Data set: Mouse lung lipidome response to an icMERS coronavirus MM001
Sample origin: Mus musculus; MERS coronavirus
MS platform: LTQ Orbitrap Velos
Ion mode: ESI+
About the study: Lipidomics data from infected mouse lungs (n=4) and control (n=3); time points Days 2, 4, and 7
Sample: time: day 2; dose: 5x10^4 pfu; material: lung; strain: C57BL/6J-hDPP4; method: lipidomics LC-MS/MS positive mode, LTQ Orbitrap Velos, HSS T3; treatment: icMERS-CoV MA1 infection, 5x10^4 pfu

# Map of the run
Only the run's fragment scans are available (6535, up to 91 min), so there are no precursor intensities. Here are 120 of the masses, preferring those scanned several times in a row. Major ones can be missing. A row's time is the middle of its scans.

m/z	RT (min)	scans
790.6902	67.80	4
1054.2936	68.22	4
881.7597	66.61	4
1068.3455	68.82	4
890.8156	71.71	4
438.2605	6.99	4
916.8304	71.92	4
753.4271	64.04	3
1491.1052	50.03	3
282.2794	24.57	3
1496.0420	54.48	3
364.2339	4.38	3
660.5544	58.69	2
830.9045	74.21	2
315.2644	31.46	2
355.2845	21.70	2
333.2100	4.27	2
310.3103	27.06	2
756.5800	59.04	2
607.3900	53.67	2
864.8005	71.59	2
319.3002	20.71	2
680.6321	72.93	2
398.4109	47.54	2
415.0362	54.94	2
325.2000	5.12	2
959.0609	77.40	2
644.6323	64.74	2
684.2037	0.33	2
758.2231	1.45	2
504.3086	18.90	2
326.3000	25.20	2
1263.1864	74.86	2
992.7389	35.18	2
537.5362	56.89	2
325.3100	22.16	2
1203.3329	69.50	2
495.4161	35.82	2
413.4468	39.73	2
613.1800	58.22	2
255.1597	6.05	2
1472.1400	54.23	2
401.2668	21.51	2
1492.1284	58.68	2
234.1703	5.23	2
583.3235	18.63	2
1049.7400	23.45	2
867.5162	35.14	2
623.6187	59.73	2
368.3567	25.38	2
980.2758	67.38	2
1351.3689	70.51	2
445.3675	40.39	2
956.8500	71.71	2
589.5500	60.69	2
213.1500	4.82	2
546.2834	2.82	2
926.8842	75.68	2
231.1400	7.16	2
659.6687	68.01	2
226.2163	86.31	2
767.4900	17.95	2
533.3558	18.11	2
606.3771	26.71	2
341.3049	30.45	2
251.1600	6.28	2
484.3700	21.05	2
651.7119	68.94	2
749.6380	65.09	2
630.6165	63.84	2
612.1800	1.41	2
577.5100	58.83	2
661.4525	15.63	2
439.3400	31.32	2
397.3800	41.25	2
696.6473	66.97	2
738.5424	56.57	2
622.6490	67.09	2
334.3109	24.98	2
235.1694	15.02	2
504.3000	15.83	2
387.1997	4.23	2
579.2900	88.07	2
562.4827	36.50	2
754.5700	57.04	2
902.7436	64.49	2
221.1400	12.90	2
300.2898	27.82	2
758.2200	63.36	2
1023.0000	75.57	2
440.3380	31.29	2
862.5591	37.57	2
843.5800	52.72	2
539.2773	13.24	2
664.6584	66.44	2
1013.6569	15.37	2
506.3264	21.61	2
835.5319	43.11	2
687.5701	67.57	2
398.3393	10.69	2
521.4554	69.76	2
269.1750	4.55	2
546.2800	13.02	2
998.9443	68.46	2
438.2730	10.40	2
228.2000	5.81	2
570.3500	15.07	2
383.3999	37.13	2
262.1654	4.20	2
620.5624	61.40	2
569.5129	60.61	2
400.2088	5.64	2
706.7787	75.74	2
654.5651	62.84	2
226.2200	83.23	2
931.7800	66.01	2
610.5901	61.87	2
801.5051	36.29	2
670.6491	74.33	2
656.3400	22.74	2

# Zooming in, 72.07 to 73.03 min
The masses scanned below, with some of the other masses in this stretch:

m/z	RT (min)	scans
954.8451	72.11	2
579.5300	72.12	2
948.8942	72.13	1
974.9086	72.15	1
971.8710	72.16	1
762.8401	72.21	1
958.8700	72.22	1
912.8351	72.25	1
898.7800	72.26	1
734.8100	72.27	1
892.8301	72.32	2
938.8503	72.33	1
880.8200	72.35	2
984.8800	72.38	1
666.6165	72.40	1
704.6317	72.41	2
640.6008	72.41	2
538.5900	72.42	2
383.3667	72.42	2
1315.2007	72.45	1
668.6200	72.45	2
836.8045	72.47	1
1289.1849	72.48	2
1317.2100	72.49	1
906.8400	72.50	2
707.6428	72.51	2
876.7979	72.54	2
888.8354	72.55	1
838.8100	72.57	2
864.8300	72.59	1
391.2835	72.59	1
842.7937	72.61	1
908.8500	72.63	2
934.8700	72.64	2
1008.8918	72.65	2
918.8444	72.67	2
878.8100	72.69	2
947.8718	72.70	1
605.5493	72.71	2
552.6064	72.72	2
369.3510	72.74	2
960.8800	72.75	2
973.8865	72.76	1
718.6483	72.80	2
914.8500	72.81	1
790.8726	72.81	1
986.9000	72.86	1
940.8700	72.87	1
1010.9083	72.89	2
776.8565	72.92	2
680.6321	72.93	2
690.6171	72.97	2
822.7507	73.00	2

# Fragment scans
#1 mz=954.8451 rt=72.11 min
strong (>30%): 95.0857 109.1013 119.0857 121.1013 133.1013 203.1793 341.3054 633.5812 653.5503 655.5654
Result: Level 3: TG 58:5 | C61H108O6 | [M+NH4]+.
Peak formulas, by exact mass:
- m/z 95.0857 C7H11+
- m/z 109.1013 C8H13+
- m/z 119.0857 C9H11+
- m/z 121.1013 C9H13+
- m/z 133.1013 C10H13+
- m/z 203.1793 C15H23+
- m/z 341.3054 C21H41O3+
- m/z 633.5812 C41H77O4+
- m/z 653.5503 C43H73O4+
- m/z 655.5654 C43H75O4+

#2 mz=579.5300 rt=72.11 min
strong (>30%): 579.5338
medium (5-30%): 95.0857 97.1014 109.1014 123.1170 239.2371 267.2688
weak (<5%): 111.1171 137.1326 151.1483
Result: Best ion formula, uncertain: C37H71O4+.
Peak formulas, by exact mass:
- m/z 95.0857 C7H11+
- m/z 97.1014 C7H13+
- m/z 109.1014 C8H13+
- m/z 111.1171 C8H15+
- m/z 123.1170 C9H15+
- m/z 137.1326 C10H17+
- m/z 151.1483 C11H19+
- m/z 239.2371 C16H31O+
- m/z 267.2688 C18H35O+
- m/z 579.5338 C37H71O4+ precursor

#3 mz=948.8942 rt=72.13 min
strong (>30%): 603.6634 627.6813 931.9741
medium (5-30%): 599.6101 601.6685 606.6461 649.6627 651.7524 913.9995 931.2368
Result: Best ion formula, uncertain: C60H118NO6+.

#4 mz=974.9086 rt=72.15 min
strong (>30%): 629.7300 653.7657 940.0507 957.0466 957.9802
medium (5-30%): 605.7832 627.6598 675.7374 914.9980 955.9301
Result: Best ion formula, uncertain: C62H120NO6+.

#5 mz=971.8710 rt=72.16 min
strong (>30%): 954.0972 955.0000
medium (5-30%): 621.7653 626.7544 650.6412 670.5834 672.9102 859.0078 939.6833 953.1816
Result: Best ion formula, uncertain: C61H115N2O6+. This ion alone may not settle the call. Much of the strong signal is not assigned to this ion.

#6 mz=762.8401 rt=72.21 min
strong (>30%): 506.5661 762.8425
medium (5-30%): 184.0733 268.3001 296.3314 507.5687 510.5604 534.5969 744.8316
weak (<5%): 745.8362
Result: Tentatively hexadecyl-hydroxy-dioctadecylazanium, CCCCCCCCCCCCCCCCCC[N+](O)(CCCCCCCCCCCCCCCC)CCCCCCCCCCCCCCCCCC or a related isomer (C52H108NO, [M]+). Estimated probability 0.67.
Peak formulas, by exact mass:
- m/z 268.3001 C18H38N+
- m/z 296.3314 C20H42N+
- m/z 506.5661 C35H72N+
- m/z 510.5604 C34H72NO+
- m/z 534.5969 C37H76N+
- m/z 744.8316 C52H106N+ (H2O lost)
- m/z 762.8425 C52H108NO+ precursor

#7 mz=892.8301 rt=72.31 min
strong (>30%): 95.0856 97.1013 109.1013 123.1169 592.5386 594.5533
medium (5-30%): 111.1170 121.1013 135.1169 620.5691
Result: Lipid: TG 53:1 (C56H106O6, [M+NH4]+).
Peak formulas, by exact mass:
- m/z 95.0856 C7H11+
- m/z 97.1013 C7H13+
- m/z 109.1013 C8H13+
- m/z 111.1170 C8H15+
- m/z 121.1013 C9H13+
- m/z 123.1169 C9H15+
- m/z 135.1169 C10H15+

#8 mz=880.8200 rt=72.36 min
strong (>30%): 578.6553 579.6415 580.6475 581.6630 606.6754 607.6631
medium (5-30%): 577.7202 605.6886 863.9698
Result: Best ion formula, uncertain: C55H108NO6+. The selected precursor is its M+2 isotope peak.

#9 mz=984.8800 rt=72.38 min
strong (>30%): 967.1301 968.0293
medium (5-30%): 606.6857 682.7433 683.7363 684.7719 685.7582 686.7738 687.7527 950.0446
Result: Best ion formula, uncertain: C63H116NO6+. The selected precursor is its M+2 isotope peak.

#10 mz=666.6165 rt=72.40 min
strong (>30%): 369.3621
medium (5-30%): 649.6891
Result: Candidate ion formulas, none certain: C45H80NO2+, score 0.76. Top candidate: [M+NH4]+ of C45H76O2.

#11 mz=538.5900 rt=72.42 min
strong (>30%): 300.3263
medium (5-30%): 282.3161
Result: Composition C36H76NO+; not identified further. Estimated probability 0.99. Class: Organonitrogen compounds.
Peak formulas, by exact mass:
- m/z 282.3161 C19H40N+
- m/z 300.3263 C19H42NO+

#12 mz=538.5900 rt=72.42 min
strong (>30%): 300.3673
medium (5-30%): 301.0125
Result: Composition C36H76NO+; not identified further. A better scan would help confirm this. Much of the strong signal is not assigned to this ion.

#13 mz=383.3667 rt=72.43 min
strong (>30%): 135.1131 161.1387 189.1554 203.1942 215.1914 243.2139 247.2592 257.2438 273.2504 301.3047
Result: Composition C28H47+; not identified further. A better scan would help confirm this. Much of the strong signal is not assigned to this ion.

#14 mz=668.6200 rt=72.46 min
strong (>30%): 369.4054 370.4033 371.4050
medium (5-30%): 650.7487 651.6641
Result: Best ion formula, uncertain: C41H82NO5+. A better scan would help confirm this.

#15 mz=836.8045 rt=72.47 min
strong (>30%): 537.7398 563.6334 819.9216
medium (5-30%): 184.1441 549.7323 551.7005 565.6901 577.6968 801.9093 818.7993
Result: Best ion formula, uncertain: C53H106NO5+.

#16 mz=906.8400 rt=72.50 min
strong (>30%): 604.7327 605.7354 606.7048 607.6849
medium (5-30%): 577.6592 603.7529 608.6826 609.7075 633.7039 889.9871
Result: Best ion formula, uncertain: C57H112NO6+. A better scan would help confirm this.

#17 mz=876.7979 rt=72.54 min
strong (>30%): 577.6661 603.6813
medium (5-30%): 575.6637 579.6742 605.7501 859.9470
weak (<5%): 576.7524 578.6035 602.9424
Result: C55H106NO6+; most likely C55H102O6 as [M+NH4]+. No structure assigned. Estimated probability 0.93. Class: Glycerolipids. A better scan would help confirm this.
Peak formulas, by exact mass:
- m/z 577.6661 C41H85+
- m/z 603.6813 C43H87+

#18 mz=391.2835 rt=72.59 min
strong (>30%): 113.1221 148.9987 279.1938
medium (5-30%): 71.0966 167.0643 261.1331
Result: C24H39O4+; most likely C24H38O4 as [M+H]+. No structure assigned. Much of the strong signal is not assigned to this ion.

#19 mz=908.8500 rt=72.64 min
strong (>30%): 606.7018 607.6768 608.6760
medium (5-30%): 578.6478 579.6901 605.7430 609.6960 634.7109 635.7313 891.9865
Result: Best ion formula, uncertain: C57H112NO6+. The selected precursor is its M+2 isotope peak.

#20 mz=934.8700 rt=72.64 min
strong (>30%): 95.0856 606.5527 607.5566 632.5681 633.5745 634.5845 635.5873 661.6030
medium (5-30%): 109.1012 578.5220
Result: Small ions: 109.1012 C8H13+, 95.0856 C7H11+.

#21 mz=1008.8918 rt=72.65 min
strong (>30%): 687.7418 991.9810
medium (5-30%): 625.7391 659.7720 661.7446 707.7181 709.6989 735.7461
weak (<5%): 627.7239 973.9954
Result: Best ion formula, uncertain: C65H118NO6+. Much of the strong signal is not assigned to this ion.

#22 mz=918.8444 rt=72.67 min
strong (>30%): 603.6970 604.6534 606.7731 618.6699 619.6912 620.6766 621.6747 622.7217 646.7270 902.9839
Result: Best ion formula, uncertain: C58H112NO6+.

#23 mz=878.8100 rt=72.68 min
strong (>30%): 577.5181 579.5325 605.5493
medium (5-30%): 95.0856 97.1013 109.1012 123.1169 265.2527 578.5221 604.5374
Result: C55H108NO6+; most likely C55H104O6 as [M+NH4]+. No structure assigned. Estimated probability 0.99. Class: Glycerolipids.
Peak formulas, by exact mass:
- m/z 95.0856 C7H11+
- m/z 97.1013 C7H13+
- m/z 109.1012 C8H13+
- m/z 123.1169 C9H15+
- m/z 265.2527 C18H33O+
- m/z 577.5181 C37H69O4+
- m/z 579.5325 C37H71O4+
- m/z 605.5493 C39H73O4+

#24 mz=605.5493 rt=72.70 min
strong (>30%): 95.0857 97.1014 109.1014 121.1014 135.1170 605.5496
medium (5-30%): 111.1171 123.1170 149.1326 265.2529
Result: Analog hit: DG 34:1 | [M+H-H2O]+ | delta +28.0313 | +C2H4. That gives C39H73O4+. The scaffold is a hypothesis.
Peak formulas, by exact mass:
- m/z 95.0857 C7H11+
- m/z 97.1014 C7H13+
- m/z 109.1014 C8H13+
- m/z 111.1171 C8H15+
- m/z 121.1014 C9H13+
- m/z 123.1170 C9H15+
- m/z 135.1170 C10H15+
- m/z 149.1326 C11H17+
- m/z 265.2529 C18H33O+
- m/z 605.5496 C39H73O4+ precursor

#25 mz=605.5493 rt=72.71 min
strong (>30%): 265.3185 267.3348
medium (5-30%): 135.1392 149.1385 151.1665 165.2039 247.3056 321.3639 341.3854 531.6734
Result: Composition C39H73O4+; not identified further. A better scan would help confirm this.

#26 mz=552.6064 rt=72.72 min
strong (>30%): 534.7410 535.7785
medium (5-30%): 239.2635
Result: Best ion formula, uncertain: C37H78NO+.

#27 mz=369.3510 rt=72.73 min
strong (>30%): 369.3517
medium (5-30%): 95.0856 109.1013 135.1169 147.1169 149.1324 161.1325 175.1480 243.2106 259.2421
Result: Composition C27H45+; not identified further. Estimated probability 1.00. Class: Steroids and steroid derivatives.
Peak formulas, by exact mass:
- m/z 95.0856 C7H11+
- m/z 109.1013 C8H13+
- m/z 135.1169 C10H15+
- m/z 147.1169 C11H15+
- m/z 149.1324 C11H17+
- m/z 161.1325 C12H17+
- m/z 175.1480 C13H19+
- m/z 243.2106 C18H27+
- m/z 259.2421 C19H31+
- m/z 369.3517 C27H45+ precursor

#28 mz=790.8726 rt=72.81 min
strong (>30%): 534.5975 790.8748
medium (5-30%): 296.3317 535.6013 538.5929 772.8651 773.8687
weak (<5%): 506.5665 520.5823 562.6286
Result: Tentatively N,N-dioctadecyloctadecan-1-amine oxide, CCCCCCCCCCCCCCCCCC[N+]([O-])(CCCCCCCCCCCCCCCCCC)CCCCCCCCCCCCCCCCCC or a related isomer (C54H111NO, [M+H]+). Estimated probability 0.60.
Peak formulas, by exact mass:
- m/z 296.3317 C20H42N+
- m/z 506.5665 C35H72N+
- m/z 520.5823 C36H74N+
- m/z 534.5975 C37H76N+
- m/z 538.5929 C36H76NO+
- m/z 562.6286 C39H80N+
- m/z 772.8651 C54H110N+ (H2O lost)
- m/z 790.8748 C54H112NO+ precursor

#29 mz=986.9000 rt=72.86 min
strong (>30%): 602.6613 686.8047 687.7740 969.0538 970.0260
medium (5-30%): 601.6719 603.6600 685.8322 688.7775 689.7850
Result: Best ion formula, uncertain: C63H118NO6+. The selected precursor is its M+2 isotope peak.

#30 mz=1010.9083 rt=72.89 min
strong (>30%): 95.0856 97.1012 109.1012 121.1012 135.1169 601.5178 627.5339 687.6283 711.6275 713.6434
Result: triacylglycerol; TG 62:5; C65H116O6; [M+NH4]+. Only the total of carbons and double bonds is known.
Peak formulas, by exact mass:
- m/z 95.0856 C7H11+
- m/z 97.1012 C7H13+
- m/z 109.1012 C8H13+
- m/z 121.1012 C9H13+
- m/z 135.1169 C10H15+
- m/z 601.5178 C39H69O4+
- m/z 627.5339 C41H71O4+
- m/z 687.6283 C45H83O4+
- m/z 711.6275 C47H83O4+
- m/z 713.6434 C47H85O4+

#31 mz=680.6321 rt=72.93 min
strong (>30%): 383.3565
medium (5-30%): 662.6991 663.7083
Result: Candidate ion formulas, none certain: C46H82NO2+, score 0.12.

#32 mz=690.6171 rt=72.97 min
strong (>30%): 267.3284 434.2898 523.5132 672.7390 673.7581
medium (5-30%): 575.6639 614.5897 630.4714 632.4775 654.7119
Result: Best ion formula, uncertain: C47H80NO2+. A better scan would help confirm this.

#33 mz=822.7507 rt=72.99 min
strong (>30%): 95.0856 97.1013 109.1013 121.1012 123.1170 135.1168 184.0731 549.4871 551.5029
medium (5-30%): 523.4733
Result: [M+NH4]+ of TG 48:1, C51H96O6 (rule-based lipid annotation).
Peak formulas, by exact mass:
- m/z 95.0856 C7H11+
- m/z 97.1013 C7H13+
- m/z 109.1013 C8H13+
- m/z 121.1012 C9H13+
- m/z 123.1170 C9H15+
- m/z 135.1168 C10H15+
- m/z 523.4733 C33H63O4+
- m/z 549.4871 C35H65O4+
- m/z 551.5029 C35H67O4+

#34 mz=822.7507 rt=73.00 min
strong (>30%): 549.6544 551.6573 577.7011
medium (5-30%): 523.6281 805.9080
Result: Composition C51H100NO6+; not identified further. A better scan would help confirm this.

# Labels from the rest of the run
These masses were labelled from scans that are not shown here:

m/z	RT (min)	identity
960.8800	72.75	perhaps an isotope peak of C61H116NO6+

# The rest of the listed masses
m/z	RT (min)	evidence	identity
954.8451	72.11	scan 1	TG 58:5, C61H108O6 [M+NH4]+
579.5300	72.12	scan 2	tentatively C37H71O4+
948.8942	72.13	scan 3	tentatively C60H118NO6+
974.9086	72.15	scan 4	tentatively C62H120NO6+
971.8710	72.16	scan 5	tentatively C61H115N2O6+ (the spectrum may be mixed)
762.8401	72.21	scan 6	tentatively hexadecyl-hydroxy-dioctadecylazanium or an isomer, C52H108NO [M]+, usually a lab contaminant
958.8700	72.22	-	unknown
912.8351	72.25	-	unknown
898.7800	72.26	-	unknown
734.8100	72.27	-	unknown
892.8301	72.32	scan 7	TG 53:1, C56H106O6 [M+NH4]+
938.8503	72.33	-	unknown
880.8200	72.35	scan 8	perhaps an isotope peak of C55H108NO6+
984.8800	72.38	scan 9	perhaps an isotope peak of C63H116NO6+
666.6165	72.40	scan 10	unknown
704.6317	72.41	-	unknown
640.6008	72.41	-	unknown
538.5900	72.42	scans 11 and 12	C36H76NO+
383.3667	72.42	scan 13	probably C28H47+ (the spectrum may be mixed)
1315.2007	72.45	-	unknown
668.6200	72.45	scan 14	tentatively C41H82NO5+
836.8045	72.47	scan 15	tentatively C53H106NO5+
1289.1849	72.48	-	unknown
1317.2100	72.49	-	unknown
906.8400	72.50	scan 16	tentatively C57H112NO6+
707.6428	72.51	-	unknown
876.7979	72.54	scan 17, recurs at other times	probably C55H102O6 [M+NH4]+ (perhaps background, or a peak's tail)
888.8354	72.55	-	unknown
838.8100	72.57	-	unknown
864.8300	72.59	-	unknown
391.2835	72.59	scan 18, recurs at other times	probably C24H38O4 [M+H]+ (the spectrum may be mixed) (perhaps background, or a peak's tail)
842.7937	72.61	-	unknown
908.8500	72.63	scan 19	perhaps an isotope peak of C57H112NO6+
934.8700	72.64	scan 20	unknown
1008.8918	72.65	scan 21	tentatively C65H118NO6+ (the spectrum may be mixed)
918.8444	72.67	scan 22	tentatively C58H112NO6+
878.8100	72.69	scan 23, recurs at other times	probably C55H104O6 [M+NH4]+ (perhaps background, or a peak's tail)
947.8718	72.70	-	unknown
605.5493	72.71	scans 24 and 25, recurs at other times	C39H73O4+ (perhaps background, or a peak's tail)
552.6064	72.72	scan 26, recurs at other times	tentatively C37H78NO+ (perhaps background, or a peak's tail)
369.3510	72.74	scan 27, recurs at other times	C27H45+ (perhaps background, or a peak's tail)
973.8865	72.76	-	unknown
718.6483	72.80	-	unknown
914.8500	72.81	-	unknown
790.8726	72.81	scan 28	tentatively N,N-dioctadecyloctadecan-1-amine oxide or an isomer, C54H111NO [M+H]+, usually a lab contaminant
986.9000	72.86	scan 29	perhaps an isotope peak of C63H118NO6+
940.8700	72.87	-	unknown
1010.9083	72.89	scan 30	TG 62:5, C65H116O6 [M+NH4]+
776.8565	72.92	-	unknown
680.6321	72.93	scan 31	unknown
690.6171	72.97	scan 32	tentatively C47H80NO2+
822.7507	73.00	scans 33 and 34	TG 48:1, C51H96O6 [M+NH4]+